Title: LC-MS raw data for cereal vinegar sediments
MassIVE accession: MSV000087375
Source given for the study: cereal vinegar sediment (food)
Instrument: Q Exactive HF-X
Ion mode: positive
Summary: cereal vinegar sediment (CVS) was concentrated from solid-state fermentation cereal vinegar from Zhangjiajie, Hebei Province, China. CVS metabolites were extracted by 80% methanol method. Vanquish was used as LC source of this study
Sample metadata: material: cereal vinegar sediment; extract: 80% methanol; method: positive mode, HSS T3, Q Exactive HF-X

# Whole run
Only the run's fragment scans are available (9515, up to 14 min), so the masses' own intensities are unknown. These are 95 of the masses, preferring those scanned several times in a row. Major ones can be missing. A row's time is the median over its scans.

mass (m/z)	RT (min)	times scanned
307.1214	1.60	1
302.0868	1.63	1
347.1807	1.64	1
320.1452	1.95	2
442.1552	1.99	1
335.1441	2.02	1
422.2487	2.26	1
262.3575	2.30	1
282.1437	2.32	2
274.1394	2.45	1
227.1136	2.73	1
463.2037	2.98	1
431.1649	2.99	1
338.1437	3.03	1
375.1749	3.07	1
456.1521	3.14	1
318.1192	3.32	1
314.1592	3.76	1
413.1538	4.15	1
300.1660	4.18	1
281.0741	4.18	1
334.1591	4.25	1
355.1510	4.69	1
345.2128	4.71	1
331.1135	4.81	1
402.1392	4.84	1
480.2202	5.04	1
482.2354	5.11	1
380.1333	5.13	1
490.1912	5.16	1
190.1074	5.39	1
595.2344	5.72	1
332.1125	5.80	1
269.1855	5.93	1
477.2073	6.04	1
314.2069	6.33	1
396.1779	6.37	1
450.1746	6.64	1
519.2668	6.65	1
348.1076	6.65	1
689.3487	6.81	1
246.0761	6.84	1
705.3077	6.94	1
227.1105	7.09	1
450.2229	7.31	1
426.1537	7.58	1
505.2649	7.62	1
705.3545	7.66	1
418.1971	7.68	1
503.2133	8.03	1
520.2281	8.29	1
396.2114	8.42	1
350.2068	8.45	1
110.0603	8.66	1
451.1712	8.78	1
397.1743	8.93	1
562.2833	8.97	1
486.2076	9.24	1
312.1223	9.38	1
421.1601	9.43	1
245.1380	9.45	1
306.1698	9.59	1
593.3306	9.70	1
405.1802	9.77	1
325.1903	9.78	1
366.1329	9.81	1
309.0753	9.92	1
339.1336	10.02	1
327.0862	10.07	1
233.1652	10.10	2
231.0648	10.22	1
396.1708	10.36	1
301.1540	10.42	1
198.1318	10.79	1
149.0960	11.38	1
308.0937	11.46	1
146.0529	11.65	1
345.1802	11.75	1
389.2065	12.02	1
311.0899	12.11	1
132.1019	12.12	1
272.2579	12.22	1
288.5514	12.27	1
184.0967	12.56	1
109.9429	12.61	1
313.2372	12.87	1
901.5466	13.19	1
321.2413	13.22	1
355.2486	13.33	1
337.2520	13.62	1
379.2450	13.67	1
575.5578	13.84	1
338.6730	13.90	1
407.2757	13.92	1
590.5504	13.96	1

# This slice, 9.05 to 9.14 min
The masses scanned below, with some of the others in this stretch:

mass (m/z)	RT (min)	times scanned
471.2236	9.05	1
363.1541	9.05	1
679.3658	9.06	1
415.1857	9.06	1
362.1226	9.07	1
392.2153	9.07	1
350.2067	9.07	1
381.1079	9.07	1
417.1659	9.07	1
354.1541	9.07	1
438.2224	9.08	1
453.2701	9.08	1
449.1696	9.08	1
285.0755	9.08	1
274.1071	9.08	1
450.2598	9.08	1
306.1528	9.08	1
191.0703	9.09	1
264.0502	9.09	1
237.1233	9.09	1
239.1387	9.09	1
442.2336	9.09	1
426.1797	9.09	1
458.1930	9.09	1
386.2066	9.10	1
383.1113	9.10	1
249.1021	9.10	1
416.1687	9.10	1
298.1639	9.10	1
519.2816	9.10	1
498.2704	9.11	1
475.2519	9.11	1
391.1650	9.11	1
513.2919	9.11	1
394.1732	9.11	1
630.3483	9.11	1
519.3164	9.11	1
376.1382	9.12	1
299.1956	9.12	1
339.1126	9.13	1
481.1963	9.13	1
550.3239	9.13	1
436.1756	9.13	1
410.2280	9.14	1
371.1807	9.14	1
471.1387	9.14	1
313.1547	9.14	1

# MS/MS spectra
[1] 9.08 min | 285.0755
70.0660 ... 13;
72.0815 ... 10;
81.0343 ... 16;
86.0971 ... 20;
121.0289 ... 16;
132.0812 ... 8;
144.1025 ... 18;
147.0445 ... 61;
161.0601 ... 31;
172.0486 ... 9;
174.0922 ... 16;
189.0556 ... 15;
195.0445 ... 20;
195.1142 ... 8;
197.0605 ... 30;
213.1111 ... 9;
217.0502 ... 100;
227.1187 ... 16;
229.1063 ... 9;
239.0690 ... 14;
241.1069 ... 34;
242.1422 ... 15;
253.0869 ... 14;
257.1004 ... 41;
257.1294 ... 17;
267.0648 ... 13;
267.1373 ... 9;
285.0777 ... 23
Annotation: Low-mass fragments fit 144.1025 C7H14NO2+, 132.0812 C9H10N+, 86.0971 C5H12N+, 81.0343 C5H5O+, 72.0815 C4H10N+, 70.0660 C4H8N+. Possible markers: 86.0971 (leucine or isoleucine immonium). No formula scored well. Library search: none.

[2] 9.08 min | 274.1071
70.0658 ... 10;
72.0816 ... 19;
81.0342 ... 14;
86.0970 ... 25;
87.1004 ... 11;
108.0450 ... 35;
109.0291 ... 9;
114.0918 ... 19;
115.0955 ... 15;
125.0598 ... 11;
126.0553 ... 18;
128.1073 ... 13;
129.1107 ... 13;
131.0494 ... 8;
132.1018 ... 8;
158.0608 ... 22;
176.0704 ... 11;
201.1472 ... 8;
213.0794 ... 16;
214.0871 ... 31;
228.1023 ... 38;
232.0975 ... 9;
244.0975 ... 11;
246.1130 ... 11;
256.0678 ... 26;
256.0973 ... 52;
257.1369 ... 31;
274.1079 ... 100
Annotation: The ion is C15H16NO4+. Confidence 1.00.
Assigned peaks: 70.0658 C4H8N+; 72.0816 C4H10N+; 81.0342 C5H5O+; 108.0450 C6H6NO+; 109.0291 C6H5O2+; 125.0598 C7H9O2+; 126.0553 C6H8NO2+; 131.0494 C9H7O+; 158.0608 C10H8NO+; 176.0704 C10H10NO2+ (C5H6O2 lost); 213.0794 C13H11NO2+•; 214.0871 C13H12NO2+ (C2H4O2 lost); 228.1023 C14H14NO2+ (CH2O2 lost); 232.0975 C13H14NO3+ (C2H2O lost); 244.0975 C14H14NO3+ (CH2O lost); 246.1130 C14H16NO3+ (CO lost); 256.0973 C15H14NO3+ (H2O lost); 274.1079 precursor

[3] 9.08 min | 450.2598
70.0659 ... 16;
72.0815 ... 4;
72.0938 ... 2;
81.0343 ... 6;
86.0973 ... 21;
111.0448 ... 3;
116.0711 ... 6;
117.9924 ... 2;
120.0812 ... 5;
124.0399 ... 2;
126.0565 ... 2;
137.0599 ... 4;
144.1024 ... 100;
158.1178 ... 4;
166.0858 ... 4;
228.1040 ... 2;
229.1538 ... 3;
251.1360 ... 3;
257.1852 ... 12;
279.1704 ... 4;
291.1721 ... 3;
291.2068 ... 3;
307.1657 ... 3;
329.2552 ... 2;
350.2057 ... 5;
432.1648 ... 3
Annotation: Low-mass fragments fit 144.1024 C7H14NO2+, 120.0812 C8H10N+, 116.0711 C5H10NO2+, 86.0973 C5H12N+, 81.0343 C5H5O+, 70.0659 C4H8N+. Possible markers: 86.0973 (leucine or isoleucine immonium), 70.0659 (proline immonium). No formula scored well. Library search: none.

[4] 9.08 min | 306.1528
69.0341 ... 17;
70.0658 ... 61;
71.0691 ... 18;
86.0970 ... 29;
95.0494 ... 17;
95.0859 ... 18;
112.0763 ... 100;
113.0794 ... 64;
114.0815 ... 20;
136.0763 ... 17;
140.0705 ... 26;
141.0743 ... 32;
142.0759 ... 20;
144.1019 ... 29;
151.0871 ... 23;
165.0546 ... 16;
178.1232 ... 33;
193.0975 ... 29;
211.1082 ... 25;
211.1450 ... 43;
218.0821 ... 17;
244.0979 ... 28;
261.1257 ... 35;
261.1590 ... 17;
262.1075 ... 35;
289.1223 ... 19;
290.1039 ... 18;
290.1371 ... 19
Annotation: Neutral losses: C6H10O5 to 144.1019. Low-mass fragments fit 151.0871 C8H11N2O+, 136.0763 C8H10NO+, 112.0763 C6H10NO+, 95.0859 C7H11+, 95.0494 C6H7O+, 86.0970 C5H12N+, 70.0658 C4H8N+, 69.0341 C4H5O+. Possible markers: 136.0763 (tyrosine immonium), 86.0970 (leucine or isoleucine immonium), 70.0658 (proline immonium). No formula scored well. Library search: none.

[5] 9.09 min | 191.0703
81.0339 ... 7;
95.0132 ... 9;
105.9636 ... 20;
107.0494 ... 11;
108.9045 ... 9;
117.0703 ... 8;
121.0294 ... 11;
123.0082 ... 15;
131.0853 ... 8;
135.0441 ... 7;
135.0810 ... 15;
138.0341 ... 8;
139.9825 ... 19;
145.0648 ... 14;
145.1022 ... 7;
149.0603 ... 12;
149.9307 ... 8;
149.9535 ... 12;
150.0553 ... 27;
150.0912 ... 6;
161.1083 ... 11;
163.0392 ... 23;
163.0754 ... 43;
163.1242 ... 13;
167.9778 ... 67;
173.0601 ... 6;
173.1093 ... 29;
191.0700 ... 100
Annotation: Best ion formula, uncertain: C11H11O3+.

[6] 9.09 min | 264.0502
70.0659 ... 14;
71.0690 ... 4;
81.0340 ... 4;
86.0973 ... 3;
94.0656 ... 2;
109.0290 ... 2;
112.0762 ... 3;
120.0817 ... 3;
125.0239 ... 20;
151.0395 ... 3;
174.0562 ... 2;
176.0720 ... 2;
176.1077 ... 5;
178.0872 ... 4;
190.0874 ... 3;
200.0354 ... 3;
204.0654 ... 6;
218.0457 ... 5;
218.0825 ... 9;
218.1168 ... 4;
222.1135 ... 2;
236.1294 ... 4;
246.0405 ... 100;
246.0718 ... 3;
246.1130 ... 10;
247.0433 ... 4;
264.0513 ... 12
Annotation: Likely formula C12H9NO6 ([M+H]+, ion C12H10NO6+). Confidence 0.95.
Assigned peaks: 125.0239 C6H5O3+; 218.0457 C11H8NO4+ (CH2O2 lost); 246.0405 C12H8NO5+ (H2O lost); 264.0513 precursor

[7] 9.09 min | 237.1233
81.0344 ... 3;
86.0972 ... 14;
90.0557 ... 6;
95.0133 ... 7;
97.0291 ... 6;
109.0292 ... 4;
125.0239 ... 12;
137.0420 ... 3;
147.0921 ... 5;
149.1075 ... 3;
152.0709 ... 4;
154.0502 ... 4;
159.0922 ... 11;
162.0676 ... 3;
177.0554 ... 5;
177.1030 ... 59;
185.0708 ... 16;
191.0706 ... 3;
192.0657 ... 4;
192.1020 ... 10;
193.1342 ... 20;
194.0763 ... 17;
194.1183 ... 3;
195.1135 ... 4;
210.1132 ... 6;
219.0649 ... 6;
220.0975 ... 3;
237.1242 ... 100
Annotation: The ion is C12H17N2O3+. Confidence 0.99.
Assigned peaks: 81.0344 C5H5O+; 86.0972 C5H12N+; 90.0557 C3H8NO2+; 95.0133 C5H3O2+; 97.0291 C5H5O2+; 109.0292 C6H5O2+; 125.0239 C6H5O3+; 147.0921 C9H11N2+ (C3H6O3 lost); 149.1075 C9H13N2+ (C3H4O3 lost); 152.0709 C8H10NO2+ (C4H7NO lost); 154.0502 C7H8NO3+ (C5H9N lost); 159.0922 C10H11N2+ (C2H6O3 lost); 177.0554 C10H9O3+ (C2H8N2 lost); 177.1030 C10H13N2O+ (C2H4O2 lost); 185.0708 C11H9N2O+; 191.0706 C11H11O3+ (CH6N2 lost); 192.0657 C10H10NO3+ (C2H7N lost); 192.1020 C11H14NO2+ (CH3NO lost); 193.1342 C11H17N2O+ (CO2 lost); 194.1183 C11H16NO2+ (HNCO lost); 195.1135 C10H15N2O2+ (C2H2O lost); 210.1132 C11H16NO3+ (HCN lost); 220.0975 C12H14NO3+ (NH3 lost); 237.1242 precursor

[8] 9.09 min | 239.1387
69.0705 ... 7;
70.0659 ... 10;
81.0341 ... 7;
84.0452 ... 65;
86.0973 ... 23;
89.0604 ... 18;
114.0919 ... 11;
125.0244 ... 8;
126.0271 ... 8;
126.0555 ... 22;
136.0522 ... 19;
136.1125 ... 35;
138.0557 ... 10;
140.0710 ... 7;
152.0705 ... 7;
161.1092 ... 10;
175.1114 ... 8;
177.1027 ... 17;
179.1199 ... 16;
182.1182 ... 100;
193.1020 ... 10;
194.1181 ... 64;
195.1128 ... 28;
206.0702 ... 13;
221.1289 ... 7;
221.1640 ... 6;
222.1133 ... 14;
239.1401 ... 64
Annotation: The ion is C12H19N2O3+. Confidence 0.99.
Assigned peaks: 69.0705 C5H9+; 70.0659 C4H8N+; 81.0341 C5H5O+; 84.0452 C4H6NO+; 86.0973 C5H12N+; 114.0919 C6H12NO+; 125.0244 C6H5O3+; 126.0555 C6H8NO2+; 136.0522 C8H8O2+•; 136.1125 C9H14N+; 138.0557 C7H8NO2+; 140.0710 C7H10NO2+ (C5H9NO lost); 152.0705 C8H10NO2+ (C4H9NO lost); 177.1027 C10H13N2O+ (C2H6O2 lost); 182.1182 C10H16NO2+ (C2H3NO lost); 194.1181 C11H16NO2+ (CH3NO lost); 195.1128 C10H15N2O2+ (C2H4O lost); 221.1289 C12H17N2O2+ (H2O lost); 222.1133 C12H16NO3+ (NH3 lost); 239.1401 precursor

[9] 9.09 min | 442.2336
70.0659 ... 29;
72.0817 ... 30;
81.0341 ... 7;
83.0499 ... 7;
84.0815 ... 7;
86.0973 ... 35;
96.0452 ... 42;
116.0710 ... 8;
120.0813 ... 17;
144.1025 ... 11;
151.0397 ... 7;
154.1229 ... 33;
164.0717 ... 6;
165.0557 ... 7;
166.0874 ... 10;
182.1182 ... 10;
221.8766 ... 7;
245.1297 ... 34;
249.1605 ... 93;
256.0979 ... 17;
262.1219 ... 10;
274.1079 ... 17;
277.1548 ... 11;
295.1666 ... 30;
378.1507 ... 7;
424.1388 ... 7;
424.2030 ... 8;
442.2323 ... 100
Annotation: Tentative formulas, best first: C24H32N3O5+ 0.75. If right, neutral C24H31N3O5, [M+H]+. Under C24H32N3O5+: peaks explained: 295.1666 C15H23N2O4+, 274.1079 C15H16NO4+, 256.0979 C15H14NO3+, 249.1605 C14H21N2O2+, 245.1297 C14H17N2O2+, 182.1182 C10H16NO2+, 166.0874 C9H12NO2+, 165.0557 C9H9O3+, 164.0717 C9H10NO2+, 154.1229 C9H16NO+, 151.0397 C8H7O3+, 144.1025 C7H14NO2+, 120.0813 C8H10N+, 116.0710 C5H10NO2+, 96.0452 C5H6NO+, 86.0973 C5H12N+, 84.0815 C5H10N+, 83.0499 C5H7O+, 81.0341 C5H5O+, 72.0817 C4H10N+, 70.0659 C4H8N+. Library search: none.

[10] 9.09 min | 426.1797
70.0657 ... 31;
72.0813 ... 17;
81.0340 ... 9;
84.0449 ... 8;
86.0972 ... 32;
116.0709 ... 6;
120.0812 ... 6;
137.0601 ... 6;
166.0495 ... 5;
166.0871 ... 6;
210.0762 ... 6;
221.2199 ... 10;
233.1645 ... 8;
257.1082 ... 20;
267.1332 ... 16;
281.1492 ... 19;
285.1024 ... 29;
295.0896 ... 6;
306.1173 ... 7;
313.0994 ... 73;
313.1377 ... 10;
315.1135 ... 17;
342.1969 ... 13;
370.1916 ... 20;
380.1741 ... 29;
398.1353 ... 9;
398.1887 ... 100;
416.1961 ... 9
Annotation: Low-mass fragments fit 120.0812 C8H10N+, 116.0709 C5H10NO2+, 86.0972 C5H12N+, 84.0449 C4H6NO+, 81.0340 C5H5O+, 72.0813 C4H10N+, 70.0657 C4H8N+. Possible markers: 86.0972 (leucine or isoleucine immonium), 70.0657 (proline immonium). No formula scored well. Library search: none.

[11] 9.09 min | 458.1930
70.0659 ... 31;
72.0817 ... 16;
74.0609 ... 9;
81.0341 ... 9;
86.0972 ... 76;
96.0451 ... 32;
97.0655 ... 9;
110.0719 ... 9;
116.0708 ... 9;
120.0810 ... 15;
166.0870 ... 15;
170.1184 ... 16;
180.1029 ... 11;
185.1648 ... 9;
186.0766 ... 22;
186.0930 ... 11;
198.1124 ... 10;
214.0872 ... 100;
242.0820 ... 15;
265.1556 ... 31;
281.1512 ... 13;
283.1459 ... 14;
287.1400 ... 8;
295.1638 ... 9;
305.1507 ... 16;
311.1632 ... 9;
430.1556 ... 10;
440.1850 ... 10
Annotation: Best ion formula, uncertain: C23H28N3O7+. Confidence 0.56.
Assigned peaks: 70.0659 C4H8N+; 72.0817 C4H10N+; 74.0609 C3H8NO+; 81.0341 C5H5O+; 86.0972 C5H12N+; 96.0451 C5H6NO+; 97.0655 C6H9O+; 110.0719 C5H8N3+; 116.0708 C5H10NO2+; 120.0810 C8H10N+; 166.0870 C9H12NO2+; 170.1184 C9H16NO2+; 180.1029 C10H14NO2+; 185.1648 C10H21N2O+; 186.0766 C8H12NO4+; 186.0930 C12H12NO+; 198.1124 C10H16NO3+; 214.0872 C13H12NO2+; 242.0820 C14H12NO3+; 265.1556 C14H21N2O3+; 281.1512 C14H21N2O4+; 283.1459 C17H19N2O2+; 287.1400 C16H19N2O3+; 305.1507 C16H21N2O4+; 440.1850 C23H26N3O6+ (H2O lost)

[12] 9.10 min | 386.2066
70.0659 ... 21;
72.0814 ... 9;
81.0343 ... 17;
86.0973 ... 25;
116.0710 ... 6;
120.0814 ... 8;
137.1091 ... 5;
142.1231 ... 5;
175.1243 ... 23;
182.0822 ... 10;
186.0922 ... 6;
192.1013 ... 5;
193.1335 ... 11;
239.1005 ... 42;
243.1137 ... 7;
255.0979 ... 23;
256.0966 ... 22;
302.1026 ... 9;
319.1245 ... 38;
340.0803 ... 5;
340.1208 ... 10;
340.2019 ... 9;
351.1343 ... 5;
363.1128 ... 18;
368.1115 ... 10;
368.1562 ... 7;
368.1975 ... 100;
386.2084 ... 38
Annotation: Likely formula C21H27N3O4 ([M+H]+, ion C21H28N3O4+). Confidence 0.78.
Assigned peaks: 70.0659 C4H8N+; 72.0814 C4H10N+; 81.0343 C5H5O+; 86.0973 C5H12N+; 116.0710 C5H10NO2+; 120.0814 C8H10N+; 142.1231 C8H16NO+; 175.1243 C11H15N2+; 182.0822 C9H12NO3+; 186.0922 C12H12NO+; 193.1335 C11H17N2O+; 243.1137 C14H15N2O2+; 368.1975 C21H26N3O3+ (H2O lost); 386.2084 precursor

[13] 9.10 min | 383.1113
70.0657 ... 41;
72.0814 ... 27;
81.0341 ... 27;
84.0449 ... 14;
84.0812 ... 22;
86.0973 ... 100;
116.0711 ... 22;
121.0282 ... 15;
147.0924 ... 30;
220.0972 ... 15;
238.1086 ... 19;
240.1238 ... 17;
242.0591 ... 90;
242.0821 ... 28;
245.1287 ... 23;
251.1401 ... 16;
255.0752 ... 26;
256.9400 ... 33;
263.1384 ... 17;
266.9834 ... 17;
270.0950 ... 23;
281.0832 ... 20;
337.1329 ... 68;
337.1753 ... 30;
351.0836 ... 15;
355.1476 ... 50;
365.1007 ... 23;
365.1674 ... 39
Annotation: Low-mass fragments fit 147.0924 C9H11N2+, 116.0711 C5H10NO2+, 86.0973 C5H12N+, 84.0812 C5H10N+, 84.0449 C4H6NO+, 81.0341 C5H5O+, 72.0814 C4H10N+, 70.0657 C4H8N+. Possible markers: 86.0973 (leucine or isoleucine immonium), 84.0812 (lysine or pipecolate immonium), 70.0657 (proline immonium). No formula scored well. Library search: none.

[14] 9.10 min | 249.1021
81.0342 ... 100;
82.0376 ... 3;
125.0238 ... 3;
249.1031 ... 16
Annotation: Best ion formula, uncertain: C16H13N2O+. Confidence 0.66.
Assigned peaks: 81.0342 C5H5O+; 249.1031 precursor

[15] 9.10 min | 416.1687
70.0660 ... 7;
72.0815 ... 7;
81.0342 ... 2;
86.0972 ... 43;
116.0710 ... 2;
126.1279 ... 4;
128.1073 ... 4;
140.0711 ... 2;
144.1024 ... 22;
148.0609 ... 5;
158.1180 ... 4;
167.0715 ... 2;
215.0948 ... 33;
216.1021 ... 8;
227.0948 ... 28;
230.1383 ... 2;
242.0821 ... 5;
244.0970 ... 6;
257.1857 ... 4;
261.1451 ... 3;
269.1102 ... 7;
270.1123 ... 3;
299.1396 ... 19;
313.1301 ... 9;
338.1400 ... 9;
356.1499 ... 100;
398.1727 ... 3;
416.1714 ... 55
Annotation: Neutral losses: C2H4O2 to 356.1499. Low-mass fragments fit 144.1024 C7H14NO2+, 86.0972 C5H12N+, 72.0815 C4H10N+, 70.0660 C4H8N+. Possible markers: 86.0972 (leucine or isoleucine immonium). No formula scored well. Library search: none.

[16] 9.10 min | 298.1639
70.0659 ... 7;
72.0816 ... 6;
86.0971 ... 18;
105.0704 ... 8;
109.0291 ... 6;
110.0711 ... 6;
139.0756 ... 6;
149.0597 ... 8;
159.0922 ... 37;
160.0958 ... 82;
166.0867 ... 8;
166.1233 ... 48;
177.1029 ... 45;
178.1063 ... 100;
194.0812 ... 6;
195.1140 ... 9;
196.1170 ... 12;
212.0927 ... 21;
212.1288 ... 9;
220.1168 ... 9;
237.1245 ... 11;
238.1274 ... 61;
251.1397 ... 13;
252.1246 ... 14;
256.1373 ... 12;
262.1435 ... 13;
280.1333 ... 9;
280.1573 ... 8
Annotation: Best ion formula, uncertain: C15H24NO5+. This scan alone may not settle the call.

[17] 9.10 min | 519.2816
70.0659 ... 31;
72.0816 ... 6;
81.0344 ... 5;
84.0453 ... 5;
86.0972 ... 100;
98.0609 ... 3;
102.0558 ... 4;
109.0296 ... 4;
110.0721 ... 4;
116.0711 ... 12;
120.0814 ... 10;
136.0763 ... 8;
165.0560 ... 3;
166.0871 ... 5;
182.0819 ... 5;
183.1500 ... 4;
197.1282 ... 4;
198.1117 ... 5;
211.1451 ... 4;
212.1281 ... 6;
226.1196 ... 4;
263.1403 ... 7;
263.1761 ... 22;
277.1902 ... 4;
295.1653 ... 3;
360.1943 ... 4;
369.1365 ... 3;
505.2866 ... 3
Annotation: Low-mass fragments fit 136.0763 C8H10NO+, 120.0814 C8H10N+, 116.0711 C5H10NO2+, 86.0972 C5H12N+, 84.0453 C4H6NO+, 72.0816 C4H10N+, 70.0659 C4H8N+. Possible markers: 86.0972 (leucine or isoleucine immonium), 70.0659 (proline immonium). No formula scored well. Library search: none.

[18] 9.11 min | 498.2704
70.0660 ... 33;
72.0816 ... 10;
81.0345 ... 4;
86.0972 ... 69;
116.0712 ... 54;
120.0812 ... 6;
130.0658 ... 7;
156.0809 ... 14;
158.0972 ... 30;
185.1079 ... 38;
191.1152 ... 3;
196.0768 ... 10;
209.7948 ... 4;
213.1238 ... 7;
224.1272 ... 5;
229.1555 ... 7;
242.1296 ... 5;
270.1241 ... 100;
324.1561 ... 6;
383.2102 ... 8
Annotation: Likely formula C26H35N5O5 ([M+H]+, ion C26H36N5O5+). Confidence 0.99. Likely class: Polypeptides.
Assigned peaks: 70.0660 C4H8N+; 72.0816 C4H10N+; 81.0345 C5H5O+; 86.0972 C5H12N+; 116.0712 C5H10NO2+; 120.0812 C8H10N+; 130.0658 C9H8N+; 156.0809 C11H10N+; 158.0972 C11H12N+; 185.1079 C12H13N2+; 196.0768 C13H10NO+; 213.1238 C10H17N2O3+; 229.1555 C11H21N2O3+; 242.1296 C14H16N3O+; 270.1241 C15H16N3O2+; 324.1561 C15H22N3O5+; 383.2102 C21H27N4O3+

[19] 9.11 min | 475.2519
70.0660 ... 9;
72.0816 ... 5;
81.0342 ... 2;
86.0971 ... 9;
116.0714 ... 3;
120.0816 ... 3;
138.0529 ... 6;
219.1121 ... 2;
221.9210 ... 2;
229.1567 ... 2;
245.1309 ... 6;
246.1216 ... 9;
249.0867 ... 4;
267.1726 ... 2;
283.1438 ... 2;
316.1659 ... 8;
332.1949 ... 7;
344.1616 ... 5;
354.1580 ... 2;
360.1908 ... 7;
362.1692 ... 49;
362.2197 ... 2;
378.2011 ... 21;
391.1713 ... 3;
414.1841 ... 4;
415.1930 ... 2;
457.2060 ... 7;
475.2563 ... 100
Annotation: Likely formula C22H36N4O6 ([M+Na]+, ion C22H36N4NaO6+). Confidence 0.98.
Assigned peaks: 70.0660 C4H8N+; 72.0816 C4H10N+; 81.0342 C5H5O+; 86.0971 C5H12N+; 116.0714 C5H10NO2+; 120.0816 C8H10N+; 138.0529 C5H9NNaO2+; 219.1121 C10H16N2NaO2+; 246.1216 C11H17N3NaO2+; 249.0867 C10H14N2NaO4+; 283.1438 C15H20N2NaO2+; 332.1949 C16H27N3NaO3+; 360.1908 C17H27N3NaO4+; 362.1692 C16H25N3NaO5+; 378.2011 C17H29N3NaO5+ (C5H7NO lost); 475.2563 precursor

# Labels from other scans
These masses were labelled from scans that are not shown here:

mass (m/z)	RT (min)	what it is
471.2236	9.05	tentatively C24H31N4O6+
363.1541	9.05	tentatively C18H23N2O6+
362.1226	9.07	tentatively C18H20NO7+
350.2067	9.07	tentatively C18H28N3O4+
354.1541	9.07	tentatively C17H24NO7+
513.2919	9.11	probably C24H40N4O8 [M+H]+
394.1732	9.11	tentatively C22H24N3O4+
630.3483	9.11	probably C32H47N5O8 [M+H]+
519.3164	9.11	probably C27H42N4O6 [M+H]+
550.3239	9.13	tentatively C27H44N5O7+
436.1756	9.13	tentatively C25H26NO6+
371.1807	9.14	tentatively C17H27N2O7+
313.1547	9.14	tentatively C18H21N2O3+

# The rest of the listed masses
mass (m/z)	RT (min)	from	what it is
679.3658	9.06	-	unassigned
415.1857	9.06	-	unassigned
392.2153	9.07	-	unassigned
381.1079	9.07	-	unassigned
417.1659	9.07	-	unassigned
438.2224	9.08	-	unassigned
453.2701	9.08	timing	probably [M+H]+ of the molecule that gives 475.2519 (C22H36N4O6)
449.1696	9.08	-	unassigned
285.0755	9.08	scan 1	unassigned
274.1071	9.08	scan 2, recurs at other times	C15H16NO4+ (perhaps background, or a peak's tail)
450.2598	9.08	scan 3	unassigned
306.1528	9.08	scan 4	unassigned
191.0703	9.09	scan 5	tentatively C11H11O3+
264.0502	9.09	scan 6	probably C12H9NO6 [M+H]+
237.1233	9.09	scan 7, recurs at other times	C12H17N2O3+ (perhaps background, or a peak's tail)
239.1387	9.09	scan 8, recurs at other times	C12H19N2O3+ (perhaps background, or a peak's tail)
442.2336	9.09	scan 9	unassigned
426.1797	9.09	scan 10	unassigned
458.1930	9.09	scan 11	tentatively C23H28N3O7+
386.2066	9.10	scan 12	probably C21H27N3O4 [M+H]+
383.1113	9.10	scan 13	unassigned
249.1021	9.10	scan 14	tentatively C16H13N2O+
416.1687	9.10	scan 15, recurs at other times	unassigned (perhaps background, or a peak's tail)
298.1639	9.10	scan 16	tentatively C15H24NO5+
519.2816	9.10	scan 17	unassigned
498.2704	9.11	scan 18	probably C26H35N5O5 [M+H]+
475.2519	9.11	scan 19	probably C22H36N4O6 [M+Na]+
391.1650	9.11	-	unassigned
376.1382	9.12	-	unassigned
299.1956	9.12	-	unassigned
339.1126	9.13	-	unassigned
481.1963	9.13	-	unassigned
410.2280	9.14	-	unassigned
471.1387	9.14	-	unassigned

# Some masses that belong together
- At 9.11 min, 2 masses probably come from one molecule, C22H36N4O6: 475.2519 [M+Na]+ and 453.2701 [M+H]+.